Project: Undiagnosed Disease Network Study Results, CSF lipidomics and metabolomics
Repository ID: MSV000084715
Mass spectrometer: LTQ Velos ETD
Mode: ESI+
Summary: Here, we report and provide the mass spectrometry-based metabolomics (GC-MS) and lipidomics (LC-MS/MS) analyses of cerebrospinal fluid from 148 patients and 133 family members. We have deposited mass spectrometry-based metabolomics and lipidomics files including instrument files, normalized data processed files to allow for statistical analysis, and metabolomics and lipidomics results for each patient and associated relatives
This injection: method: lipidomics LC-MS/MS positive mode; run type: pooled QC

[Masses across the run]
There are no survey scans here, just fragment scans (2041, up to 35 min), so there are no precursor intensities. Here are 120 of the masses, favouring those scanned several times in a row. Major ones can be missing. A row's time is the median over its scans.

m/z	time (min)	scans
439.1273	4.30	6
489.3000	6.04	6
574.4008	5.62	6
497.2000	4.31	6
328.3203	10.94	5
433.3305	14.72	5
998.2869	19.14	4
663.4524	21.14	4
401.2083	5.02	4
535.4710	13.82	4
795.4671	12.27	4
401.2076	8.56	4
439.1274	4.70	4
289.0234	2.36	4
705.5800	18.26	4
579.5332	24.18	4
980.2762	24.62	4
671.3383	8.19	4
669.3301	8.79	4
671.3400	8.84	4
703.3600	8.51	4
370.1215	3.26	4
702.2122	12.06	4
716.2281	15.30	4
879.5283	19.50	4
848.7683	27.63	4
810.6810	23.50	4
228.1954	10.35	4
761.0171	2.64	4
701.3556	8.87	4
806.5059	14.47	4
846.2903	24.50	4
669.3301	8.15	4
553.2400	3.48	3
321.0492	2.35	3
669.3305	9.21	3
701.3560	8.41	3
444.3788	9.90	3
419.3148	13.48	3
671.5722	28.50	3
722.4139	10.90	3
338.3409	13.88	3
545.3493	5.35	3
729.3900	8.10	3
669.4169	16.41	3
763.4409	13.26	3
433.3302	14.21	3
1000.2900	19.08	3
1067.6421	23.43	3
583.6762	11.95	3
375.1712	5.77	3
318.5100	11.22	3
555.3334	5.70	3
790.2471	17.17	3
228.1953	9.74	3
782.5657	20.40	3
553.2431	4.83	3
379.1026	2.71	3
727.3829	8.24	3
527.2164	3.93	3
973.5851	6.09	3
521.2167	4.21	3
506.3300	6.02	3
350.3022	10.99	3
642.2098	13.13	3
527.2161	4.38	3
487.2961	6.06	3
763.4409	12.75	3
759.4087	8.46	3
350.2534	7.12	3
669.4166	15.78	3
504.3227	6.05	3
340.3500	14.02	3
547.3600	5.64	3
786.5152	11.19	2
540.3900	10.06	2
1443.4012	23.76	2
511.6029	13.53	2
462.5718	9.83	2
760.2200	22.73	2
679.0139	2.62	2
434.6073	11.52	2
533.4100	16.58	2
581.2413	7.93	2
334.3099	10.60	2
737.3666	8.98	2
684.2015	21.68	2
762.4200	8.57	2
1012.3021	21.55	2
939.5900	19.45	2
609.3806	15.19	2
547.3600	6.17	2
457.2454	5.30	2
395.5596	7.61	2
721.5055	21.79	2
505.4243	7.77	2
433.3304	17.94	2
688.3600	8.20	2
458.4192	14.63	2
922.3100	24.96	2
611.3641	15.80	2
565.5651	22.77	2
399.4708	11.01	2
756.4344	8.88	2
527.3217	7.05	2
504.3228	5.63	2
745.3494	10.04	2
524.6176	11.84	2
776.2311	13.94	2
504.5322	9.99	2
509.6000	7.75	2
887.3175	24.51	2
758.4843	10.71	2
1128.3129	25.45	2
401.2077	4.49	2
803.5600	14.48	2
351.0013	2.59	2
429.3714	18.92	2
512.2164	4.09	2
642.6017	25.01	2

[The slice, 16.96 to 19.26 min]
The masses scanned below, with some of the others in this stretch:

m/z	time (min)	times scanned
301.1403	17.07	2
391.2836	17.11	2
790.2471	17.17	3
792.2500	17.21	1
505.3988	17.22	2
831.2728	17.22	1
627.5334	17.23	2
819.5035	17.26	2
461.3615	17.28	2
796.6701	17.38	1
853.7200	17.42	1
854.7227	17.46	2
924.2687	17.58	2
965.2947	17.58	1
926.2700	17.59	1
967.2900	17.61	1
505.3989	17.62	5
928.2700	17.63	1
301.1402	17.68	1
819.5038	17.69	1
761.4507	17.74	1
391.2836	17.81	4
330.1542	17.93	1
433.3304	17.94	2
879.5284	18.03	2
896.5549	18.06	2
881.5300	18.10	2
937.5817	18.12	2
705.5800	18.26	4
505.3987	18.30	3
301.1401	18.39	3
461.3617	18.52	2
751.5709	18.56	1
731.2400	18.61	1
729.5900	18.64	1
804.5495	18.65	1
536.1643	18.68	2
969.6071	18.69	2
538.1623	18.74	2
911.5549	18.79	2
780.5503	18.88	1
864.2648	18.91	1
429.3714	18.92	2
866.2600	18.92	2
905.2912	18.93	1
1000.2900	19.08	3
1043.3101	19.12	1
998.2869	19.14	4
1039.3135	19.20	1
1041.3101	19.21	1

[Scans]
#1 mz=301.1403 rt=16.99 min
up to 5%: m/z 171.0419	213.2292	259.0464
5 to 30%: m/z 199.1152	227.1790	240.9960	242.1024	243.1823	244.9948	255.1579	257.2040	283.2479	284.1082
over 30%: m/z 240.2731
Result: The ion is C16H22NaO4+. Another ion of the same compound would help confirm this.

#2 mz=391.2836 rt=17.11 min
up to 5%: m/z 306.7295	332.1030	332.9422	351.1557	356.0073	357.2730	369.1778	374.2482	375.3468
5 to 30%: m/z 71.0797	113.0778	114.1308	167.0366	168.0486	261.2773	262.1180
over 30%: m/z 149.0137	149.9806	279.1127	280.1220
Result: Ion formula probably C24H39O4+. This scan alone may not settle the call. Some main peaks are unassigned, so the spectrum may be mixed.

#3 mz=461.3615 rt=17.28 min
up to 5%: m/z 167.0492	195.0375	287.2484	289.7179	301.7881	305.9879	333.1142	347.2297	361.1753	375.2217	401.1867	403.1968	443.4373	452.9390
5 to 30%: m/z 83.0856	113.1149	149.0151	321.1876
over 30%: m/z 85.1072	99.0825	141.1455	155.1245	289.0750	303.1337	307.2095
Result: The ion is C29H49O4+. This scan alone may not settle the call. Some main peaks are unassigned, so the spectrum may be mixed.

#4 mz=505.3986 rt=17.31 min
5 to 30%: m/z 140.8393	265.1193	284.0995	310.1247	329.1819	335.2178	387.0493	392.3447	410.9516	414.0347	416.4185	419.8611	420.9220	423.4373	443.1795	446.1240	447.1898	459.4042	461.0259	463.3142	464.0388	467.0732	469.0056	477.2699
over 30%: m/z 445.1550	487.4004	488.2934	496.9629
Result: Ion formula probably C30H53N2O4+. This scan alone may not settle the call. Some main peaks are unassigned, so the spectrum may be mixed.

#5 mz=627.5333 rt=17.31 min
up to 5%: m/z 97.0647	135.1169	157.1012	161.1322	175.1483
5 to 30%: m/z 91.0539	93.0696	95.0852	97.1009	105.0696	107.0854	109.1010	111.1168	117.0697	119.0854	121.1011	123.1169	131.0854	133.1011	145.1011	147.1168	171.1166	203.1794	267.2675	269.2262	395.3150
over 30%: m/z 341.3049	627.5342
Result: Ion formula probably C41H71O4+.
Assigned peaks: m/z 91.0539 C7H7+; m/z 93.0696 C7H9+; m/z 95.0852 C7H11+; m/z 97.1009 C7H13+; m/z 105.0696 C8H9+; m/z 107.0854 C8H11+; m/z 109.1010 C8H13+; m/z 111.1168 C8H15+; m/z 117.0697 C9H9+; m/z 119.0854 C9H11+; m/z 121.1011 C9H13+; m/z 123.1169 C9H15+; m/z 131.0854 C10H11+; m/z 133.1011 C10H13+; m/z 135.1169 C10H15+; m/z 145.1011 C11H13+; m/z 147.1168 C11H15+; m/z 157.1012 C12H13+; m/z 161.1322 C12H17+; m/z 171.1166 C13H15+; m/z 175.1483 C13H19+; m/z 203.1794 C15H23+; m/z 267.2675 C18H35O+; m/z 269.2262 C20H29+; m/z 341.3049 C21H41O3+; m/z 395.3150 C24H43O4+; m/z 627.5342 C41H71O4+ (precursor)

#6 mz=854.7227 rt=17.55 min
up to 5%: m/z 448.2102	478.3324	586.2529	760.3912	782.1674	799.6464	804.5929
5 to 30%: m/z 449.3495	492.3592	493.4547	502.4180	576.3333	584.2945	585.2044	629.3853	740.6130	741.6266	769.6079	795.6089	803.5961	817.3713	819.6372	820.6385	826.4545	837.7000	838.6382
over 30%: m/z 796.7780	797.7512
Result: Ion formula probably C54H96NO6+. This scan alone may not settle the call. Some main peaks are unassigned, so the spectrum may be mixed.

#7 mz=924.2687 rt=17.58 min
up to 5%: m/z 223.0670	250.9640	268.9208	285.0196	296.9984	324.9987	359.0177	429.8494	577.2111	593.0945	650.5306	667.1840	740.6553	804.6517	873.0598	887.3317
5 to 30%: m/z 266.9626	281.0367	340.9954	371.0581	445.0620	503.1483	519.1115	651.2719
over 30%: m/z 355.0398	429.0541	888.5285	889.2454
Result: Reads as siloxane background ion. This scan alone may not settle the call.

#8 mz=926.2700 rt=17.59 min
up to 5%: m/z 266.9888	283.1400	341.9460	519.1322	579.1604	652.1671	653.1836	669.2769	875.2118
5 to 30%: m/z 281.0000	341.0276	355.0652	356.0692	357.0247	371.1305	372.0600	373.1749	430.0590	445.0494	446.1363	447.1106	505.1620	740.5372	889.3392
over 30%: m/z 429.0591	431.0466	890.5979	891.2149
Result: Reads as siloxane background ion. This scan alone may not settle the call.

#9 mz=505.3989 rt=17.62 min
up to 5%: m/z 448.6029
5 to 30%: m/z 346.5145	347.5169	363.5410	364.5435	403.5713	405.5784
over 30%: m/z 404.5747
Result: Ion formula probably C30H53N2O4+. This scan alone may not settle the call.

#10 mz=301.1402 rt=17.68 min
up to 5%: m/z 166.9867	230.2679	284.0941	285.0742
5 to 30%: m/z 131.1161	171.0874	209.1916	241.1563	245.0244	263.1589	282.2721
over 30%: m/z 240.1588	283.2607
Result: The ion is C16H22NaO4+. Another ion of the same compound would help confirm this.

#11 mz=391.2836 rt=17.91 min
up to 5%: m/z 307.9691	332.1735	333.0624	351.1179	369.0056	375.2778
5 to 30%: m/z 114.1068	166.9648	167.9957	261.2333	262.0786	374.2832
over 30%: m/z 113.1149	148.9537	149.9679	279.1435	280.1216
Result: Ion formula probably C24H39O4+. This scan alone may not settle the call. Some main peaks are unassigned, so the spectrum may be mixed.

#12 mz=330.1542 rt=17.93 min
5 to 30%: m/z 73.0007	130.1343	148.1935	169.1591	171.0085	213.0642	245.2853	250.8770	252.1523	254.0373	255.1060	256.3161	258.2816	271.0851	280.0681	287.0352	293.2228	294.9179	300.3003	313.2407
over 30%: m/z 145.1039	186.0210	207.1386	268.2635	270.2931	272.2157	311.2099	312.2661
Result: Small ions: 169.1591 C11H21O+, 130.1343 C6H16N3+.

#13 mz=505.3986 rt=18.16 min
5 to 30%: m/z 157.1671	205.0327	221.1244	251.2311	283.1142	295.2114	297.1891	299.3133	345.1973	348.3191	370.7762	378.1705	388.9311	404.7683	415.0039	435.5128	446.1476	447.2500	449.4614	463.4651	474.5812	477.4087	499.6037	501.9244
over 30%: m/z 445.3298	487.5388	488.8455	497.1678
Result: Ion formula probably C30H53N2O4+. This scan alone may not settle the call. Some main peaks are unassigned, so the spectrum may be mixed.

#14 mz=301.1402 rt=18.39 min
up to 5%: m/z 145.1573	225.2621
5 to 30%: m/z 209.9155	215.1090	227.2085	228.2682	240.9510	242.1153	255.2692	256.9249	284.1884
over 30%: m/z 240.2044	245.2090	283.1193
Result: The ion is C16H22NaO4+. Another ion of the same compound would help confirm this.

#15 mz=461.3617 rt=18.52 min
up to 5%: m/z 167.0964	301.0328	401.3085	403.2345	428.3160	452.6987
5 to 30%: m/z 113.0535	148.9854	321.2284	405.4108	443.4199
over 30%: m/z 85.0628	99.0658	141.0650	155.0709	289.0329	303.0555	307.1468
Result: The ion is C29H49O4+. This scan alone may not settle the call. Some main peaks are unassigned, so the spectrum may be mixed.

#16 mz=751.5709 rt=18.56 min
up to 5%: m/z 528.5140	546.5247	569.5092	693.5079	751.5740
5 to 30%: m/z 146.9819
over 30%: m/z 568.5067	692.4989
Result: Lipid SM 36:2;O2 (C41H81N2O6P, [M+Na]+); chains and positions are not fixed.
Assigned peaks: m/z 146.9819 C2H5NaO4P+; m/z 568.5067 C36H67NNaO2+; m/z 692.4989 C38H72NNaO6P+ loss of C3H9N; m/z 751.5740 C41H81N2NaO6P+ (precursor)

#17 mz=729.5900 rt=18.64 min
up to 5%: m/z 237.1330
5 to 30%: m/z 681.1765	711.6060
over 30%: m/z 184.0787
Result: Elutes with scan 16, and together they fit one molecule, C41H81N2O6P, as [M+Na]+ there and [M+H]+ here. The ion is then C41H82N2O6P+.

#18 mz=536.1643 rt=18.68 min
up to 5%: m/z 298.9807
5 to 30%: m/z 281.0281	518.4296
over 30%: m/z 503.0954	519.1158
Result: Reads as siloxane background ion. This scan alone may not settle the call.

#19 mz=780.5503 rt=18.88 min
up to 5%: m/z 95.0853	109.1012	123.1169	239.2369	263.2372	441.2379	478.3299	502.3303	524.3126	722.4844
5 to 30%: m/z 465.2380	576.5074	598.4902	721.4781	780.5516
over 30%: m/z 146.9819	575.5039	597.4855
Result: Ion C42H80NNaO8P+, likely [M+Na]+ of C42H80NO8P; structure open. Class: Glycerophospholipids.
Assigned peaks: m/z 146.9819 C2H5NaO4P+; m/z 465.2380 C23H39NaO6P+; m/z 575.5039 C37H67O4+; m/z 721.4781 C39H71NaO8P+ loss of C3H9N; m/z 780.5516 C42H80NNaO8P+ (precursor)

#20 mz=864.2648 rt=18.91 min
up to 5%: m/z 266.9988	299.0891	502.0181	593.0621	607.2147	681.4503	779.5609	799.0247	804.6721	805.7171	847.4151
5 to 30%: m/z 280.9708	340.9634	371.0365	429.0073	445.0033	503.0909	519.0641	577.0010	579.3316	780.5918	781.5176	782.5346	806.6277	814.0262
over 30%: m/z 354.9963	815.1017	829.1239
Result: Reads as siloxane background ion. This scan alone may not settle the call.

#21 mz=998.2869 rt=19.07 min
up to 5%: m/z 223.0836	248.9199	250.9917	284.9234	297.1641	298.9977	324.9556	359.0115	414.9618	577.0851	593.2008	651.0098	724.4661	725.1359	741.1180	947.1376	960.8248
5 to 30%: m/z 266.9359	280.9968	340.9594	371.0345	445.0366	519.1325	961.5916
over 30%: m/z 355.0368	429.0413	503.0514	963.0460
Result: Reads as siloxane background ion. This scan alone may not settle the call.

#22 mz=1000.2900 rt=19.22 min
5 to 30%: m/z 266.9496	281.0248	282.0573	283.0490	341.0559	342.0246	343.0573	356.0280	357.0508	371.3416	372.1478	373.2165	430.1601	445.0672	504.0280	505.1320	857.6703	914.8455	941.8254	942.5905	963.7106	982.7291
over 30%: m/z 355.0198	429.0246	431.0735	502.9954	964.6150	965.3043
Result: Reads as siloxane background ion. This scan alone may not settle the call.

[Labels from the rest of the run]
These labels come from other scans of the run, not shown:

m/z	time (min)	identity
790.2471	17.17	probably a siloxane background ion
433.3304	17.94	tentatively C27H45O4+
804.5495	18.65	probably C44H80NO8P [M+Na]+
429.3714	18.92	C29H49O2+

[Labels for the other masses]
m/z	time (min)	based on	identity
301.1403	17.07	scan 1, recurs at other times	probably C16H22NaO4+ (perhaps background, or a peak's tail)
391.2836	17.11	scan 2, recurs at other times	tentatively C24H39O4+ (the spectrum may be mixed) (perhaps background, or a peak's tail)
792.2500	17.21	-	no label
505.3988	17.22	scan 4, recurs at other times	tentatively C30H53N2O4+ (the spectrum may be mixed) (perhaps background, or a peak's tail)
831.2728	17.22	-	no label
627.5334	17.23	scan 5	tentatively C41H71O4+
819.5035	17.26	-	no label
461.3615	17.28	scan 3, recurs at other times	probably C29H49O4+ (the spectrum may be mixed) (perhaps background, or a peak's tail)
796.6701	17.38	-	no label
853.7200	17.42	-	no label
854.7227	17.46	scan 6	tentatively C54H96NO6+ (the spectrum may be mixed)
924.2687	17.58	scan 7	probably a siloxane background ion
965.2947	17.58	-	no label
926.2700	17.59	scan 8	probably a siloxane background ion
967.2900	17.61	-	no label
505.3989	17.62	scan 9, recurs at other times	tentatively C30H53N2O4+ (perhaps background, or a peak's tail)
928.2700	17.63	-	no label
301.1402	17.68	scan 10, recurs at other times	probably C16H22NaO4+ (perhaps background, or a peak's tail)
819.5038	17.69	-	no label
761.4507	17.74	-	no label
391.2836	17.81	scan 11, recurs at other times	tentatively C24H39O4+ (the spectrum may be mixed) (perhaps background, or a peak's tail)
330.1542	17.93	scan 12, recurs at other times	no label (perhaps background, or a peak's tail)
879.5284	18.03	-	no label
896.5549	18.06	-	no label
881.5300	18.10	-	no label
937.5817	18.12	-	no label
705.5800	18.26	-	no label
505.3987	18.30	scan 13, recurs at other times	tentatively C30H53N2O4+ (the spectrum may be mixed) (perhaps background, or a peak's tail)
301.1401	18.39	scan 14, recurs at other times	probably C16H22NaO4+ (perhaps background, or a peak's tail)
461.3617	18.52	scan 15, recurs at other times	probably C29H49O4+ (the spectrum may be mixed) (perhaps background, or a peak's tail)
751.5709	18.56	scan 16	SM 36:2;O2, C41H81N2O6P [M+Na]+
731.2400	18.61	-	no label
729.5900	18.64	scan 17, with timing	probably [M+H]+ of the molecule that gives 751.5709 (SM 36:2;O2)
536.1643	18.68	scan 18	probably a siloxane background ion
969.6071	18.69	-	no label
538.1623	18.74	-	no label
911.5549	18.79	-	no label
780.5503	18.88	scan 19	probably C42H80NO8P [M+Na]+
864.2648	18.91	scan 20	probably a siloxane background ion
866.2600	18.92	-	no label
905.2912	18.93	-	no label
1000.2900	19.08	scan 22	probably a siloxane background ion
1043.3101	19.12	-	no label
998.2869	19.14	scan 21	probably a siloxane background ion
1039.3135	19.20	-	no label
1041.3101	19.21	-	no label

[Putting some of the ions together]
- At 18.56 min, 2 masses probably come from one molecule, SM 36:2;O2 (C41H81N2O6P): 751.5709 [M+Na]+ and 729.5900 [M+H]+.